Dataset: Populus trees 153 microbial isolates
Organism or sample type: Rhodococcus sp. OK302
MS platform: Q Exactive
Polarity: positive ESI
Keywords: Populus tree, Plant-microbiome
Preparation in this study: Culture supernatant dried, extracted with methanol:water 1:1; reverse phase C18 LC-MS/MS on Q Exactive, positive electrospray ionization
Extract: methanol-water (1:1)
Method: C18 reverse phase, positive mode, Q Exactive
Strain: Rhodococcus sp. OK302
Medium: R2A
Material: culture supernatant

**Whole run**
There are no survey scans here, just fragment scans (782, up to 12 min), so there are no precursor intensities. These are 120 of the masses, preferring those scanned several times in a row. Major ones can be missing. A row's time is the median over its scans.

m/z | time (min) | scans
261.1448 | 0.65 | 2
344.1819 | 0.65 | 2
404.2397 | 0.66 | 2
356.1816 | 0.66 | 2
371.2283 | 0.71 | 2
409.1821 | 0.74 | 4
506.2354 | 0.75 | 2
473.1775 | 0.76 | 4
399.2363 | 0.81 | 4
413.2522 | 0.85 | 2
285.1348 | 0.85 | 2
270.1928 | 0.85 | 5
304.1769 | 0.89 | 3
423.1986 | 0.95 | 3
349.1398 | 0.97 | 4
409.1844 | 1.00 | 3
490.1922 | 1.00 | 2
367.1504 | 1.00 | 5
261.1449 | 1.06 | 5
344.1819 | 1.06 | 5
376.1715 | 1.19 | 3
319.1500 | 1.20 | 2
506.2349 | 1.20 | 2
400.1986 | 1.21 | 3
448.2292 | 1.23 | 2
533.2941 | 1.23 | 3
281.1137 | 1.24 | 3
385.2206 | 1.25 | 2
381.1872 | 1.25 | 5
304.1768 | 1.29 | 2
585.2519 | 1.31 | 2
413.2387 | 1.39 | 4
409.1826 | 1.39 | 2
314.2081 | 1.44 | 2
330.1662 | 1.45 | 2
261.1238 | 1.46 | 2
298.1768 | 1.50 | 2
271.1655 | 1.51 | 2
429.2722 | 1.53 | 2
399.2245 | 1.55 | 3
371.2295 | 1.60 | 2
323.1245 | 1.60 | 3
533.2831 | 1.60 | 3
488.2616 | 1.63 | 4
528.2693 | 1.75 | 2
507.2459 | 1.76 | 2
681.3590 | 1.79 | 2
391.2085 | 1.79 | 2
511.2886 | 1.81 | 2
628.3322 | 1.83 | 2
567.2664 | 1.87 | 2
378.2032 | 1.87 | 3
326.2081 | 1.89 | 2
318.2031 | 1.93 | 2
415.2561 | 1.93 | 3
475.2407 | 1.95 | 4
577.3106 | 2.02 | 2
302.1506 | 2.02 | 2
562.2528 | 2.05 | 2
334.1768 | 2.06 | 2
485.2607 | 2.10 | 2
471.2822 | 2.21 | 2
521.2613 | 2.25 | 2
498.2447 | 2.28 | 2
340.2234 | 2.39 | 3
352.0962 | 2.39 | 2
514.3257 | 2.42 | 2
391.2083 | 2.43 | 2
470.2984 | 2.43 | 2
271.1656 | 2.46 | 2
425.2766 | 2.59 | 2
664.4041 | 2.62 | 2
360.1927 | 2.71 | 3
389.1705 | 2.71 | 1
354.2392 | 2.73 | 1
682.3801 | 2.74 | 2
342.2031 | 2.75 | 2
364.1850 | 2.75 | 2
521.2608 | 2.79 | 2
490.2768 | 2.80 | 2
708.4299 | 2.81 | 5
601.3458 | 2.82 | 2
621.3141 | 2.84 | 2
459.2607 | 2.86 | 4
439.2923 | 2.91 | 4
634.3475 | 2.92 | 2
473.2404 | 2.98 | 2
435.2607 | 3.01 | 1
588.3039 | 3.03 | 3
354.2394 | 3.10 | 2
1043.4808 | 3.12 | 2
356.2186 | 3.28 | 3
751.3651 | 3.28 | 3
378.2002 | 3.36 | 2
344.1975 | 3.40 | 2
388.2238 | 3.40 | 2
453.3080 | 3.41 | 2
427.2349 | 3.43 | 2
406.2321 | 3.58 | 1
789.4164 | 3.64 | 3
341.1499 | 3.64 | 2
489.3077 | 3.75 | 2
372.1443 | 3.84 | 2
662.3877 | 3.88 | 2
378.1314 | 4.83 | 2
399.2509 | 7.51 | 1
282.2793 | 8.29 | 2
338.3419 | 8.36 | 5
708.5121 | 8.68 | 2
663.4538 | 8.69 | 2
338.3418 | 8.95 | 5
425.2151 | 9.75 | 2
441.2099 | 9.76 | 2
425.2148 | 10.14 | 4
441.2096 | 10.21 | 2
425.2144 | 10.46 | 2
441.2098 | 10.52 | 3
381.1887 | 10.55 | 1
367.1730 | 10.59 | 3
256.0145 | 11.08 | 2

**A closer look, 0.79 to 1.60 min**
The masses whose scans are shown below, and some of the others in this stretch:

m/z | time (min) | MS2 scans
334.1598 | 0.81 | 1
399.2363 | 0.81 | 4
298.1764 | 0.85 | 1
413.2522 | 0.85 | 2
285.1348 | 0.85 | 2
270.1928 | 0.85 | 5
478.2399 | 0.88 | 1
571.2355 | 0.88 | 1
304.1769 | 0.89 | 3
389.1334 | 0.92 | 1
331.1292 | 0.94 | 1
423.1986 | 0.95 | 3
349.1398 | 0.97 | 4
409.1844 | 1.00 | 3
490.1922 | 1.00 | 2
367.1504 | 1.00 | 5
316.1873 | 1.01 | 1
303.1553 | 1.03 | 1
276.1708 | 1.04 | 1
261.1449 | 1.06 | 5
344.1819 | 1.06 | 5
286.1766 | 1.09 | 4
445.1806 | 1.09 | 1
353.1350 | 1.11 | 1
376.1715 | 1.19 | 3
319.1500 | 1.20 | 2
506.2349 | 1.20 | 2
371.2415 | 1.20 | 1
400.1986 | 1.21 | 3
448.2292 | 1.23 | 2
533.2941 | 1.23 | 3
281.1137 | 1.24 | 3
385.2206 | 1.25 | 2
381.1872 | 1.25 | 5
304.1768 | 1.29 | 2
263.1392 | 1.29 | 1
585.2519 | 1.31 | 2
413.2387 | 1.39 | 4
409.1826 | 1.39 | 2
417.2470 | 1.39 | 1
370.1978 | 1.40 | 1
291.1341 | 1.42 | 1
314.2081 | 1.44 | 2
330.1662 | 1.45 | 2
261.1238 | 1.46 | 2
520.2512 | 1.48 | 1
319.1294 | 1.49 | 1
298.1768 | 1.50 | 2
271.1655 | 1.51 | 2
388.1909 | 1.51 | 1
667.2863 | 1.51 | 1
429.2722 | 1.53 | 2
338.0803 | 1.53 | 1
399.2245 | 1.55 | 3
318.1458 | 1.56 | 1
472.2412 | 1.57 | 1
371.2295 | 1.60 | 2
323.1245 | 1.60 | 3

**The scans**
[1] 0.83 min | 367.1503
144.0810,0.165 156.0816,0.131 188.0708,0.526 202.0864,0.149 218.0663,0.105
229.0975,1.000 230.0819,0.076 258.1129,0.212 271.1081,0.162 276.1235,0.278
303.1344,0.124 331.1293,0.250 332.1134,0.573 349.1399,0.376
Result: [M+H]+ of C17H22N2O7; probably 1-beta-D-Glucopyranosyl-L-tryptophan, NC(Cc1cn(C2OC(CO)C(O)C(O)C2O)c2ccccc12)C(=O)O or a near isomer. Confidence 0.84.
Annotated peaks:
  m/z 144.0810 C10H10N+
  m/z 156.0816 C11H10N+
  m/z 188.0708 C11H10NO2+ loss of C6H13NO5
  m/z 202.0864 C12H12NO2+ loss of C5H11NO5
  m/z 218.0663 C8H12NO6+ loss of C9H11NO
  m/z 229.0975 C13H13N2O2+ loss of C4H10O5
  m/z 230.0819 C13H12NO3+ loss of C4H11NO4
  m/z 258.1129 C15H16NO3+ loss of C2H7NO4
  m/z 271.1081 C15H15N2O3+
  m/z 276.1235 C15H18NO4+ loss of C2H5NO3
  m/z 303.1344 C16H19N2O4+ loss of CH2O2 + H2O
  m/z 331.1293 C17H19N2O5+ loss of 2 H2O
  m/z 332.1134 C17H18NO6+ loss of H2O + NH3
  m/z 349.1399 C17H21N2O6+ loss of H2O

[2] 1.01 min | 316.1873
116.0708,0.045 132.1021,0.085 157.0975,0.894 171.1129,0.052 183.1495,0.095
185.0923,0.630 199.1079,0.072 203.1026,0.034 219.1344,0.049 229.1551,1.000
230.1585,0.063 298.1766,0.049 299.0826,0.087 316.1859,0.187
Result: Likely formula C14H25N3O5 ([M+H]+, ion C14H26N3O5+). Confidence 0.96.
Annotated peaks:
  m/z 116.0708 C5H10NO2+
  m/z 132.1021 C6H14NO2+ loss of C8H12N2O3
  m/z 157.0975 C7H13N2O2+ loss of C7H13NO3
  m/z 171.1129 C8H15N2O2+ loss of C6H11NO3
  m/z 183.1495 C10H19N2O+ loss of C4H7NO4
  m/z 185.0923 C8H13N2O3+ loss of C6H13NO2
  m/z 199.1079 C9H15N2O3+ loss of C5H11NO2
  m/z 219.1344 C9H19N2O4+ loss of C5H7NO
  m/z 229.1551 C11H21N2O3+ loss of C3H5NO2
  m/z 298.1766 C14H24N3O4+ loss of H2O
  m/z 316.1859 precursor

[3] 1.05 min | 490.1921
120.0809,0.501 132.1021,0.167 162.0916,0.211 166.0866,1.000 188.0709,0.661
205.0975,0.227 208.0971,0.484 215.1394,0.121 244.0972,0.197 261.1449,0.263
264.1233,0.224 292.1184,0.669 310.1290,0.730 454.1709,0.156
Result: Likely formula C21H31NO12 ([M+H]+, ion C21H32NO12+). Confidence 0.99.
Annotated peaks:
  m/z 132.1021 C6H14NO2+
  m/z 162.0916 C10H12NO+
  m/z 166.0866 C9H12NO2+
  m/z 188.0709 C11H10NO2+
  m/z 208.0971 C11H14NO3+
  m/z 244.0972 C14H14NO3+
  m/z 264.1233 C14H18NO4+
  m/z 292.1184 C15H18NO5+ loss of C6H14O7
  m/z 310.1290 C15H20NO6+ loss of C6H12O6
  m/z 454.1709 C21H28NO10+ loss of 2 H2O

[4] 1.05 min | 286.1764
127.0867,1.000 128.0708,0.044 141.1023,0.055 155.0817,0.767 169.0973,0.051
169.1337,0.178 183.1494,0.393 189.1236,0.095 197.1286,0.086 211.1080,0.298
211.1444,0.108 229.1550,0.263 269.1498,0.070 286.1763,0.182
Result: Likely formula C13H23N3O4 ([M+H]+, ion C13H24N3O4+). Confidence 0.94. Class: Polypeptides.
Annotated peaks:
  m/z 127.0867 C6H11N2O+ loss of C7H13NO3
  m/z 128.0708 C6H10NO2+ loss of C7H14N2O2
  m/z 141.1023 C7H13N2O+ loss of C6H11NO3
  m/z 155.0817 C7H11N2O2+ loss of C6H13NO2
  m/z 169.0973 C8H13N2O2+ loss of C5H11NO2
  m/z 169.1337 C9H17N2O+ loss of C4H7NO3
  m/z 183.1494 C10H19N2O+ loss of C3H5NO3
  m/z 189.1236 C8H17N2O3+ loss of C5H7NO
  m/z 197.1286 C10H17N2O2+ loss of C3H7NO2
  m/z 211.1080 C10H15N2O3+ loss of C3H9NO
  m/z 211.1444 C11H19N2O2+ loss of C2H5NO2
  m/z 229.1550 C11H21N2O3+ loss of C2H3NO
  m/z 269.1498 C13H21N2O4+ loss of NH3
  m/z 286.1763 precursor
Candidates for C13H23N3O4 [M+H]+, with the chance of each:
  Gly-Pro-Ile, CCC(C)C(NC(=O)C1CCCN1C(=O)CN)C(=O)O (0.20)
  Gly-Pro-Leu, CC(C)CC(NC(=O)C1CCCN1C(=O)CN)C(=O)O (0.17)
  other (0.63)

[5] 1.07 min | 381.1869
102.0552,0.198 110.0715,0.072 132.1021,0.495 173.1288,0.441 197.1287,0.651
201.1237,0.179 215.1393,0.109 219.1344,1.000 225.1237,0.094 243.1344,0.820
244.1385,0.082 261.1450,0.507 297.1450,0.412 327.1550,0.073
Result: Likely formula C15H28N2O9 ([M+H]+, ion C15H29N2O9+). Confidence 0.89. Class: Carboxylic acids and derivatives.
Annotated peaks:
  m/z 102.0552 C4H8NO2+
  m/z 132.1021 C6H14NO2+
  m/z 173.1288 C8H17N2O2+
  m/z 197.1287 C10H17N2O2+ loss of C5H12O7
  m/z 201.1237 C9H17N2O3+ loss of C6H12O6
  m/z 215.1393 C10H19N2O3+ loss of C5H10O6
  m/z 219.1344 C9H19N2O4+ loss of C6H10O5
  m/z 243.1344 C11H19N2O4+ loss of C4H10O5
  m/z 261.1450 C11H21N2O5+ loss of C4H8O4
  m/z 297.1450 C14H21N2O5+
  m/z 327.1550 C15H23N2O6+ loss of 3 H2O

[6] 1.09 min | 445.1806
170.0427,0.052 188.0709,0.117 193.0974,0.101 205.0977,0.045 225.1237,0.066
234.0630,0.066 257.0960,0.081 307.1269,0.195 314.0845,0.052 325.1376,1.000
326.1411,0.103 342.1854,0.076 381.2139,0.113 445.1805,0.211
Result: Tentative composition C17H30N2NaO10+. Confidence 0.55.
Annotated peaks:
  m/z 170.0427 C5H9NNaO4+
  m/z 188.0709 C11H10NO2+
  m/z 193.0974 C10H13N2O2+
  m/z 205.0977 C11H13N2O2+
  m/z 225.1237 C11H17N2O3+
  m/z 307.1269 C13H20N2NaO5+ loss of C4H10O5
  m/z 314.0845 C11H17NNaO8+ loss of C6H13NO2
  m/z 325.1376 C13H22N2NaO6+ loss of C4H8O4
  m/z 445.1805 precursor

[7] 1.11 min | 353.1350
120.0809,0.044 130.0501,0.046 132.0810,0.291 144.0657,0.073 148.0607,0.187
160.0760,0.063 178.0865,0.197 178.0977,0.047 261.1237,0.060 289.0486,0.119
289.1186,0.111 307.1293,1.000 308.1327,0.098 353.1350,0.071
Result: [M+H]+ of C16H20N2O7; probably O=C(O)CCC(NC(=O)CNC(Cc1ccccc1)C(=O)O)C(=O)O or a near isomer. Confidence 0.81.
Annotated peaks:
  m/z 130.0501 C5H8NO3+
  m/z 132.0810 C9H10N+
  m/z 144.0657 C6H10NO3+
  m/z 148.0607 C5H10NO4+
  m/z 160.0760 C10H10NO+ loss of C6H11NO6
  m/z 178.0865 C10H12NO2+ loss of C6H9NO5
  m/z 261.1237 C14H17N2O3+ loss of C2H4O4
  m/z 289.1186 C15H17N2O4+ loss of CH2O2 + H2O
  m/z 307.1293 C15H19N2O5+ loss of CH2O2
  m/z 353.1350 precursor

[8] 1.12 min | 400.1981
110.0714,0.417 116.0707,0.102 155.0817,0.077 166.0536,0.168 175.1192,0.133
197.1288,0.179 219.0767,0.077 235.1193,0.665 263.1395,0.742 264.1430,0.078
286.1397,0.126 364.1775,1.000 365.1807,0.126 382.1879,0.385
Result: Tentatively NC(Cc1cnc[nH]1)C(=O)N1CCCC1C(=O)NC(Cc1ccccc1)C(=O)O or a related isomer (C20H25N5O4, [M+H]+). Confidence 0.61. Class: Polypeptides.
Annotated peaks:
  m/z 110.0714 C5H8N3+
  m/z 116.0707 C5H10NO2+
  m/z 155.0817 C7H11N2O2+
  m/z 166.0536 C11H6N2+•
  m/z 175.1192 C6H15N4O2+
  m/z 197.1288 C10H17N2O2+
  m/z 219.0767 C11H11N2O3+ loss of C9H15N3O
  m/z 235.1193 C11H15N4O2+ loss of C9H11NO2
  m/z 263.1395 C14H19N2O3+ loss of C6H7N3O
  m/z 364.1775 C20H22N5O2+ loss of 2 H2O
  m/z 382.1879 C20H24N5O3+ loss of H2O

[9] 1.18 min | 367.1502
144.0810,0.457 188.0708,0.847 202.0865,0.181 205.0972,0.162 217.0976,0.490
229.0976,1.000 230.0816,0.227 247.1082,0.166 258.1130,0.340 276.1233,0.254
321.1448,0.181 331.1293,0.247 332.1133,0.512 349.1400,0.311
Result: [M+H]+ of C17H22N2O7; probably 1-beta-D-Glucopyranosyl-L-tryptophan, NC(Cc1cn(C2OC(CO)C(O)C(O)C2O)c2ccccc12)C(=O)O or a near isomer. Confidence 0.81.
Annotated peaks:
  m/z 144.0810 C10H10N+
  m/z 188.0708 C11H10NO2+ loss of C6H13NO5
  m/z 202.0865 C12H12NO2+ loss of C5H11NO5
  m/z 205.0972 C11H13N2O2+ loss of C6H10O5
  m/z 217.0976 C12H13N2O2+ loss of C5H10O5
  m/z 229.0976 C13H13N2O2+ loss of C4H10O5
  m/z 230.0816 C13H12NO3+ loss of C4H11NO4
  m/z 247.1082 C13H15N2O3+ loss of C4H8O4
  m/z 258.1130 C15H16NO3+ loss of C2H7NO4
  m/z 276.1233 C15H18NO4+ loss of C2H5NO3
  m/z 321.1448 C16H21N2O5+ loss of CH2O2
  m/z 331.1293 C17H19N2O5+ loss of 2 H2O
  m/z 332.1133 C17H18NO6+ loss of H2O + NH3
  m/z 349.1400 C17H21N2O6+ loss of H2O

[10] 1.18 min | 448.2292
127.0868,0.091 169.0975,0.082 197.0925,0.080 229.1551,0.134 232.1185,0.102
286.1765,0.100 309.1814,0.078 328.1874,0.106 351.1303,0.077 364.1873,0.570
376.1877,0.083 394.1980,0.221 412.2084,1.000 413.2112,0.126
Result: Likely formula C19H33N3O9 ([M+H]+, ion C19H34N3O9+). Confidence 0.93. Class: Carboxylic acids and derivatives.
Annotated peaks:
  m/z 127.0868 C6H11N2O+
  m/z 169.0975 C8H13N2O2+
  m/z 197.0925 C9H13N2O3+
  m/z 229.1551 C11H21N2O3+
  m/z 232.1185 C10H18NO5+
  m/z 286.1765 C13H24N3O4+ loss of C6H10O5
  m/z 309.1814 C16H25N2O4+ loss of C3H9NO5
  m/z 328.1874 C15H26N3O5+ loss of C4H8O4
  m/z 364.1873 C18H26N3O5+
  m/z 376.1877 C19H26N3O5+
  m/z 394.1980 C19H28N3O6+ loss of 3 H2O
  m/z 412.2084 C19H30N3O7+ loss of 2 H2O

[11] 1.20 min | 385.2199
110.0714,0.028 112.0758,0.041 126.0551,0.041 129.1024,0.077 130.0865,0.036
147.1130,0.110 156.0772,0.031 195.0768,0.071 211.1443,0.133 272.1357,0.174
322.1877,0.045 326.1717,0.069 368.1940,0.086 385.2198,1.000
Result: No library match. Candidate ion formulas, none certain: C16H29N6O5+ 0.80. If right, neutral C16H28N6O5, [M+H]+. Assuming C16H29N6O5+: assigned ions: 368.1940 C16H26N5O5+, 326.1717 C15H24N3O5+, 322.1877 C15H24N5O3+, 272.1357 C10H18N5O4+, 211.1443 C11H19N2O2+, 195.0768 C9H11N2O3+, 156.0772 C6H10N3O2+, 147.1130 C6H15N2O2+, 130.0865 C6H12NO2+, 129.1024 C6H13N2O+, 126.0551 C6H8NO2+, 112.0758 C6H10NO+, 110.0714 C5H8N3+. Precursor loses NH3 to 368.1940.

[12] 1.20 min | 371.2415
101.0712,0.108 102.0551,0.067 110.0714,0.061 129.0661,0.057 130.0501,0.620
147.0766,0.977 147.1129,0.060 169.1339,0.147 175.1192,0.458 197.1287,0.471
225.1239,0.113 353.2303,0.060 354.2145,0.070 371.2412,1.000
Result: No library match. No formula scored well. By mass alone: 169.1339 C9H17N2O+, 147.1129 C6H15N2O2+, 147.0766 C5H11N2O3+, 130.0501 C5H8NO3+, 129.0661 C5H9N2O2+, 110.0714 C5H8N3+, 102.0551 C4H8NO2+, 101.0712 C4H9N2O+.

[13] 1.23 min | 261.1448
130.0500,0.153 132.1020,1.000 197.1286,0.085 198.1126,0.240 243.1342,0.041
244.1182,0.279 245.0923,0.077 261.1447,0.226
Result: Ion formula C11H21N2O5+; adduct and structure open. Confidence 1.00. Class: Carboxylic acids and derivatives.
Annotated peaks:
  m/z 130.0500 C5H8NO3+ loss of C6H13NO2
  m/z 132.1020 C6H14NO2+ loss of C5H7NO3
  m/z 197.1286 C10H17N2O2+ loss of CH2O2 + H2O
  m/z 198.1126 C10H16NO3+ loss of CH5NO2
  m/z 243.1342 C11H19N2O4+ loss of H2O
  m/z 244.1182 C11H18NO5+ loss of NH3
  m/z 261.1447 precursor

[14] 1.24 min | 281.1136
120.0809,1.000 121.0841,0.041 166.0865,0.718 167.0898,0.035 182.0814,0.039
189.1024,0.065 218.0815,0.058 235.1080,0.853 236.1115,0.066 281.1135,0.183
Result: C13H16N2O5, [M+H]+: Asp-Phe or an isomer (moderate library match). NC(CC(=O)O)C(O)=NC(Cc1ccccc1)C(=O)O.
Annotated peaks:
  m/z 166.0865 C9H12NO2+ loss of C4H5NO3
  m/z 235.1080 C12H15N2O3+ loss of CH2O2
  m/z 281.1135 precursor

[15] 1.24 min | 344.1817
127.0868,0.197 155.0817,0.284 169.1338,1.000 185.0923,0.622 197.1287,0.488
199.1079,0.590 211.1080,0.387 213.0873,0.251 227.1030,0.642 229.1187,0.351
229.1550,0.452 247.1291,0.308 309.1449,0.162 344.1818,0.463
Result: Ion formula C15H26N3O6+; adduct and structure open. Confidence 1.00.
Annotated peaks:
  m/z 127.0868 C6H11N2O+
  m/z 155.0817 C7H11N2O2+ loss of C8H15NO4
  m/z 169.1338 C9H17N2O+ loss of C6H9NO5
  m/z 185.0923 C8H13N2O3+ loss of C7H13NO3
  m/z 197.1287 C10H17N2O2+ loss of C5H9NO4
  m/z 199.1079 C9H15N2O3+ loss of C6H11NO3
  m/z 211.1080 C10H15N2O3+ loss of C5H11NO3
  m/z 213.0873 C9H13N2O4+ loss of C6H13NO2
  m/z 227.1030 C10H15N2O4+ loss of C5H11NO2
  m/z 229.1187 C10H17N2O4+ loss of C5H9NO2
  m/z 229.1550 C11H21N2O3+ loss of C4H5NO3
  m/z 247.1291 C10H19N2O5+ loss of C5H7NO
  m/z 309.1449 C15H21N2O5+ loss of H2O + NH3
  m/z 344.1818 precursor

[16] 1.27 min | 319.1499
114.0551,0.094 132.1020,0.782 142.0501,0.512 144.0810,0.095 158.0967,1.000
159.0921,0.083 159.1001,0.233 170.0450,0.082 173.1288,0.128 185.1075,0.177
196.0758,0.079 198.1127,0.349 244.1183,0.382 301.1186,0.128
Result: Likely formula C13H22N2O7 ([M+H]+, ion C13H23N2O7+). Confidence 0.92. Class: Carboxylic acids and derivatives.
Annotated peaks:
  m/z 114.0551 C5H8NO2+
  m/z 132.1020 C6H14NO2+ loss of C7H9NO5
  m/z 142.0501 C6H8NO3+ loss of C7H15NO4
  m/z 144.0810 C10H10N+
  m/z 158.0967 C11H12N+
  m/z 159.0921 C10H11N2+
  m/z 170.0450 C7H8NO4+ loss of C6H15NO3
  m/z 173.1288 C8H17N2O2+ loss of C5H6O5
  m/z 185.1075 C12H13N2+
  m/z 198.1127 C10H16NO3+ loss of C3H7NO4
  m/z 244.1183 C11H18NO5+ loss of C2H5NO2

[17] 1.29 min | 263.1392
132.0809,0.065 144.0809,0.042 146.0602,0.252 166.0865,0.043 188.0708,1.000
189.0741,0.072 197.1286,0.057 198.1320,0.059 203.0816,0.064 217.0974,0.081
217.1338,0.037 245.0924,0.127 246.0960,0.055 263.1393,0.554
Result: Ion formula C14H19N2O3+; adduct and structure open. Confidence 1.00.
Annotated peaks:
  m/z 132.0809 C9H10N+ loss of C5H9NO3
  m/z 144.0809 C10H10N+ loss of C4H9NO3
  m/z 146.0602 C9H8NO+ loss of C5H11NO2
  m/z 166.0865 C9H12NO2+ loss of C5H7NO
  m/z 188.0708 C11H10NO2+ loss of C3H9NO
  m/z 197.1286 C10H17N2O2+ loss of C4H2O
  m/z 203.0816 C11H11N2O2+ loss of C3H8O
  m/z 217.0974 C12H13N2O2+ loss of C2H6O
  m/z 263.1393 precursor

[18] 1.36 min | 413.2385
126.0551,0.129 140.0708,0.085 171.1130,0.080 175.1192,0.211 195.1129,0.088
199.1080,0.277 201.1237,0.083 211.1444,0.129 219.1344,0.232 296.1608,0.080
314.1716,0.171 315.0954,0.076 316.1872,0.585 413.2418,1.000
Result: Likely formula C19H32N4O6 ([M+H]+, ion C19H33N4O6+). Confidence 0.98. Class: Polypeptides.
Annotated peaks:
  m/z 126.0551 C6H8NO2+
  m/z 140.0708 C7H10NO2+
  m/z 171.1130 C8H15N2O2+
  m/z 175.1192 C6H15N4O2+
  m/z 195.1129 C10H15N2O2+
  m/z 199.1080 C9H15N2O3+
  m/z 201.1237 C9H17N2O3+
  m/z 211.1444 C11H19N2O2+
  m/z 219.1344 C9H19N2O4+ loss of C10H14N2O2
  m/z 296.1608 C14H22N3O4+ loss of C5H11NO2
  m/z 314.1716 C14H24N3O5+ loss of C5H9NO
  m/z 316.1872 C14H26N3O5+ loss of C5H7NO
  m/z 413.2418 precursor
Candidates for C19H32N4O6 [M+H]+, with the chance of each:
  CC(C)C(NC(=O)C(NC(=O)C1CCCN1C(=O)C1CCCN1)C(C)O)C(=O)O (in silico) (0.20)
  other (0.80)

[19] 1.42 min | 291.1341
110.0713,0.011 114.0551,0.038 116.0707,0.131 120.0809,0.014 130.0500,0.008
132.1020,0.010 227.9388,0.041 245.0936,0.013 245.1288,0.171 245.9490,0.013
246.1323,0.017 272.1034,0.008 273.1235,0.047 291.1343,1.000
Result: Likely formula C15H18N2O4 ([M+H]+, ion C15H19N2O4+). Confidence 0.92.
Annotated peaks:
  m/z 114.0551 C5H8NO2+ loss of C10H11NO2
  m/z 116.0707 C5H10NO2+ loss of C10H9NO2
  m/z 130.0500 C5H8NO3+ loss of C10H11NO
  m/z 132.1020 C6H14NO2+ loss of C9H5NO2
  m/z 245.1288 C14H17N2O2+ loss of CH2O2
  m/z 273.1235 C15H17N2O3+ loss of H2O
  m/z 291.1343 precursor

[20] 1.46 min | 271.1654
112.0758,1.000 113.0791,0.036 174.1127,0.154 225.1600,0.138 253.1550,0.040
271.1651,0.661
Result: Likely formula C13H22N2O4 ([M+H]+, ion C13H23N2O4+). Confidence 0.98.
Annotated peaks:
  m/z 112.0758 C6H10NO+ loss of C7H13NO3
  m/z 174.1127 C8H16NO3+ loss of C5H7NO
  m/z 225.1600 C12H21N2O2+ loss of CH2O2
  m/z 253.1550 C13H21N2O3+ loss of H2O
  m/z 271.1651 precursor

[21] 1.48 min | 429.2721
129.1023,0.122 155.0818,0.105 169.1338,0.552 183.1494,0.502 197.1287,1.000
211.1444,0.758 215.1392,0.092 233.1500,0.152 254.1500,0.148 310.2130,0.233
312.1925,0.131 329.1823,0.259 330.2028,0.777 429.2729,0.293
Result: Ion formula C20H37N4O6+; adduct and structure open. Confidence 0.99. Class: Polypeptides.
Annotated peaks:
  m/z 129.1023 C6H13N2O+
  m/z 155.0818 C7H11N2O2+
  m/z 169.1338 C9H17N2O+
  m/z 183.1494 C10H19N2O+
  m/z 197.1287 C10H17N2O2+
  m/z 211.1444 C11H19N2O2+
  m/z 215.1392 C10H19N2O3+
  m/z 233.1500 C10H21N2O4+ loss of C10H16N2O2
  m/z 254.1500 C12H20N3O3+ loss of C8H17NO3
  m/z 310.2130 C16H28N3O3+ loss of C4H9NO3
  m/z 312.1925 C15H26N3O4+ loss of C5H11NO2
  m/z 329.1823 C14H25N4O5+ loss of C6H12O
  m/z 330.2028 C15H28N3O5+ loss of C5H9NO
  m/z 429.2729 precursor

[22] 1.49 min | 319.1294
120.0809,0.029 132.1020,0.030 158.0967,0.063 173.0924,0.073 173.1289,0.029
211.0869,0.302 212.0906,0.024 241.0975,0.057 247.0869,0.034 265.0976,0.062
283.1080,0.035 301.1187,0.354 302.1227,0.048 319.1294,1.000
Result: Tentative composition C16H19N2O5+. Confidence 0.65.
Annotated peaks:
  m/z 132.1020 C6H14NO2+ loss of C10H5NO3
  m/z 158.0967 C11H12N+ loss of C5H7NO5
  m/z 173.0924 C7H13N2O3+ loss of C9H6O2
  m/z 211.0869 C13H11N2O+ loss of C3H8O4
  m/z 241.0975 C14H13N2O2+ loss of C2H6O3
  m/z 247.0869 C16H11N2O+
  m/z 265.0976 C16H13N2O2+ loss of 3 H2O
  m/z 283.1080 C16H15N2O3+ loss of 2 H2O
  m/z 301.1187 C16H17N2O4+ loss of H2O
  m/z 319.1294 precursor

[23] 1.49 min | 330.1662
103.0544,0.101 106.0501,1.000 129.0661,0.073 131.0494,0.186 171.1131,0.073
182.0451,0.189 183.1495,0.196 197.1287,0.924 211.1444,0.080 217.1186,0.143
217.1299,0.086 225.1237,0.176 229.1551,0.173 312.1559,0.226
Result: Likely formula C14H23N3O6 ([M+H]+, ion C14H24N3O6+). Confidence 0.85.
Annotated peaks:
  m/z 103.0544 C8H7+
  m/z 106.0501 C3H8NO3+
  m/z 129.0661 C5H9N2O2+
  m/z 131.0494 C9H7O+
  m/z 171.1131 C8H15N2O2+ loss of C6H9NO4
  m/z 182.0451 C8H8NO4+ loss of C6H16N2O2
  m/z 183.1495 C10H19N2O+ loss of C4H5NO5
  m/z 197.1287 C10H17N2O2+ loss of C4H7NO4
  m/z 211.1444 C11H19N2O2+ loss of C3H5NO4
  m/z 217.1186 C9H17N2O4+ loss of C5H7NO2
  m/z 225.1237 C11H17N2O3+ loss of C3H7NO3
  m/z 229.1551 C11H21N2O3+ loss of C3H3NO3
  m/z 312.1559 C14H22N3O5+ loss of H2O

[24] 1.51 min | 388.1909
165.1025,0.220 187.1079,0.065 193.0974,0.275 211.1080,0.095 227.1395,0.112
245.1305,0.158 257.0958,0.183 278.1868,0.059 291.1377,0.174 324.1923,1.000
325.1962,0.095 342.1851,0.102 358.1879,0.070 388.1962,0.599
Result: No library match. Candidate ion formulas, none certain: C17H30N3O5S+ 0.25. Precursor loses CH2O2 to 342.1851. By mass alone: 165.1025 C9H13N2O+.

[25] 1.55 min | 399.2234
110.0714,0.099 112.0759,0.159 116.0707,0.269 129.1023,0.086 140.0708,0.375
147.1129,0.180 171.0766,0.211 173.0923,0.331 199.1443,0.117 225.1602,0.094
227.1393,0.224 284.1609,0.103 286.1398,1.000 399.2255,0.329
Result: Likely formula C18H30N4O6 ([M+H]+, ion C18H31N4O6+). Confidence 0.97.
Annotated peaks:
  m/z 110.0714 C5H8N3+
  m/z 112.0759 C6H10NO+
  m/z 116.0707 C5H10NO2+
  m/z 129.1023 C6H13N2O+
  m/z 140.0708 C7H10NO2+
  m/z 147.1129 C6H15N2O2+
  m/z 171.0766 C7H11N2O3+
  m/z 173.0923 C7H13N2O3+
  m/z 199.1443 C10H19N2O2+
  m/z 225.1602 C12H21N2O2+ loss of C6H10N2O4
  m/z 227.1393 C11H19N2O3+ loss of C7H12N2O3
  m/z 284.1609 C13H22N3O4+ loss of C5H9NO2
  m/z 286.1398 C12H20N3O5+ loss of C6H11NO
  m/z 399.2255 precursor

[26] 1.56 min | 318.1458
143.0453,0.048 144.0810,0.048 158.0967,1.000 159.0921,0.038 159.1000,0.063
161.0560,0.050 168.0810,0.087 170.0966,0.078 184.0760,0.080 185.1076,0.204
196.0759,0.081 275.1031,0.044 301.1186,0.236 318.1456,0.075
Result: Likely formula C16H19N3O4 ([M+H]+, ion C16H20N3O4+). Confidence 0.99. Class: Harmala alkaloids.
Annotated peaks:
  m/z 143.0453 C5H7N2O3+ loss of C11H13NO
  m/z 144.0810 C10H10N+ loss of C6H10N2O4
  m/z 158.0967 C11H12N+ loss of C5H8N2O4
  m/z 161.0560 C5H9N2O4+ loss of C11H11N
  m/z 168.0810 C12H10N+ loss of C4H10N2O4
  m/z 170.0966 C12H12N+ loss of C4H8N2O4
  m/z 184.0760 C12H10NO+ loss of C4H10N2O3
  m/z 185.1076 C12H13N2+ loss of C4H7NO4
  m/z 196.0759 C13H10NO+ loss of C3H10N2O3
  m/z 275.1031 C14H15N2O4+ loss of C2H5N
  m/z 301.1186 C16H17N2O4+ loss of NH3
  m/z 318.1456 precursor
Candidates for C16H19N3O4 [M+H]+, with the chance of each:
  CC1NC(C(=O)NC(CO)C(=O)O)Cc2c1[nH]c1ccccc21 (in silico) (0.14)
  other (0.86)

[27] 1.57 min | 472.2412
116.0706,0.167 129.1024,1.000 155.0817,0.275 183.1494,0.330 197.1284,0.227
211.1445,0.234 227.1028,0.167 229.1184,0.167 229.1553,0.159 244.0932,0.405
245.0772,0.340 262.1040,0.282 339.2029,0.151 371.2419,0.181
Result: Tentative composition C20H34N5O8+. Confidence 0.55.
Annotated peaks:
  m/z 116.0706 C5H10NO2+
  m/z 129.1024 C6H13N2O+
  m/z 155.0817 C7H11N2O2+
  m/z 183.1494 C10H19N2O+
  m/z 197.1284 C10H17N2O2+
  m/z 211.1445 C11H19N2O2+
  m/z 227.1028 C10H15N2O4+
  m/z 229.1184 C10H17N2O4+
  m/z 229.1553 C11H21N2O3+
  m/z 244.0932 C9H14N3O5+
  m/z 245.0772 C9H13N2O6+
  m/z 262.1040 C9H16N3O6+
  m/z 371.2419 C18H33N3O5+•

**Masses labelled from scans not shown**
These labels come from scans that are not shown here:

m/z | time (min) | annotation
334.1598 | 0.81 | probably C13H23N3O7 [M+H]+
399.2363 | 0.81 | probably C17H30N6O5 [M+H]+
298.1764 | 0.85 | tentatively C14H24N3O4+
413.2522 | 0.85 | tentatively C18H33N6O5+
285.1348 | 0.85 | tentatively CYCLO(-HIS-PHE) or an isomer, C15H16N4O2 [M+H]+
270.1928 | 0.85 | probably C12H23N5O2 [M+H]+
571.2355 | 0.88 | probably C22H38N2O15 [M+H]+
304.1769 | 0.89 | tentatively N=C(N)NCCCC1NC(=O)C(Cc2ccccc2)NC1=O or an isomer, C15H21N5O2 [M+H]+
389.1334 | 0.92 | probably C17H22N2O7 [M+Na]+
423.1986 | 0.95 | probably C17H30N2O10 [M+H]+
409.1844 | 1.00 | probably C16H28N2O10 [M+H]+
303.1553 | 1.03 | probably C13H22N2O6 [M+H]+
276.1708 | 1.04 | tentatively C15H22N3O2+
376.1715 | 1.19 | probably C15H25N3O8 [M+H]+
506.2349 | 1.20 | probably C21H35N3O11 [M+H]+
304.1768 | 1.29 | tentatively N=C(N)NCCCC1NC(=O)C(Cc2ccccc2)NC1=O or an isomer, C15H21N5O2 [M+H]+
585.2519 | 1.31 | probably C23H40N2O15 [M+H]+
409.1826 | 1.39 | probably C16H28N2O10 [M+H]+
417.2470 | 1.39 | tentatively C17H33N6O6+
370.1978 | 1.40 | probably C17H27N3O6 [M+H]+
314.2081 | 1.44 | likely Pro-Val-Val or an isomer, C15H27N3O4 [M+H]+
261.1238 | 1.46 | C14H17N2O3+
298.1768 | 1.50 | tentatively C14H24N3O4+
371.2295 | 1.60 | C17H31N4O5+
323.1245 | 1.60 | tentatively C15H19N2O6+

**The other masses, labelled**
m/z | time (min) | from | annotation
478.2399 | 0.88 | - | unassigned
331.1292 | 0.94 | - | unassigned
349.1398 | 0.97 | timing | probably [M+H-H2O]+ of the molecule that gives 367.1504 (likely 1-beta-D-Glucopyranosyl-L-tryptophan or an isomer)
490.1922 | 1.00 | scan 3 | probably C21H31NO12 [M+H]+
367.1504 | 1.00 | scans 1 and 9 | likely 1-beta-D-Glucopyranosyl-L-tryptophan or an isomer, C17H22N2O7 [M+H]+
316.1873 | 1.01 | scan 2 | probably C14H25N3O5 [M+H]+
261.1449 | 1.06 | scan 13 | C11H21N2O5+
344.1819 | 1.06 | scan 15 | C15H26N3O6+
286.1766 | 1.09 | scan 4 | probably C13H23N3O4 [M+H]+
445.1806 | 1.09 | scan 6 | tentatively C17H30N2NaO10+
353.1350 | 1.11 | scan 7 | likely O=C(O)CCC(NC(=O)CNC(Cc1ccccc1)C(=O)O)C(=O)O or an isomer, C16H20N2O7 [M+H]+
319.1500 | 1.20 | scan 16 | probably C13H22N2O7 [M+H]+
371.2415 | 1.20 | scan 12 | unassigned
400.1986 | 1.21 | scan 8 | tentatively NC(Cc1cnc[nH]1)C(=O)N1CCCC1C(=O)NC(Cc1ccccc1)C(=O)O or an isomer, C20H25N5O4 [M+H]+
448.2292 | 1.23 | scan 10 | probably C19H33N3O9 [M+H]+
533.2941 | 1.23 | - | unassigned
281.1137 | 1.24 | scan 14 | tentatively Asp-Phe or an isomer, C13H16N2O5 [M+H]+
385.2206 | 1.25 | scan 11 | unassigned
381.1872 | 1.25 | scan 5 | probably C15H28N2O9 [M+H]+
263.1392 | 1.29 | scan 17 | C14H19N2O3+
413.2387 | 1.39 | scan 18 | probably C19H32N4O6 [M+H]+
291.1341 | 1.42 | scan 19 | probably C15H18N2O4 [M+H]+
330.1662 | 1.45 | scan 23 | probably C14H23N3O6 [M+H]+
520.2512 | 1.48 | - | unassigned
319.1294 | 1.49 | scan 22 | tentatively C16H19N2O5+
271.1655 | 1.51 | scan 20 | probably C13H22N2O4 [M+H]+
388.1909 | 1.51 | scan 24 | unassigned
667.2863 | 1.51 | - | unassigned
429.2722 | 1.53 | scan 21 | C20H37N4O6+
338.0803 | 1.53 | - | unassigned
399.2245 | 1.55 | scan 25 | probably C18H30N4O6 [M+H]+
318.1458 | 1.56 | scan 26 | probably C16H19N3O4 [M+H]+
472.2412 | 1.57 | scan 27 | tentatively C20H34N5O8+

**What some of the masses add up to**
- At 1.00 min, 2 masses probably come from one molecule, likely 1-beta-D-Glucopyranosyl-L-tryptophan or an isomer (C17H22N2O7): 367.1504 [M+H]+ and 349.1398 [M+H-H2O]+.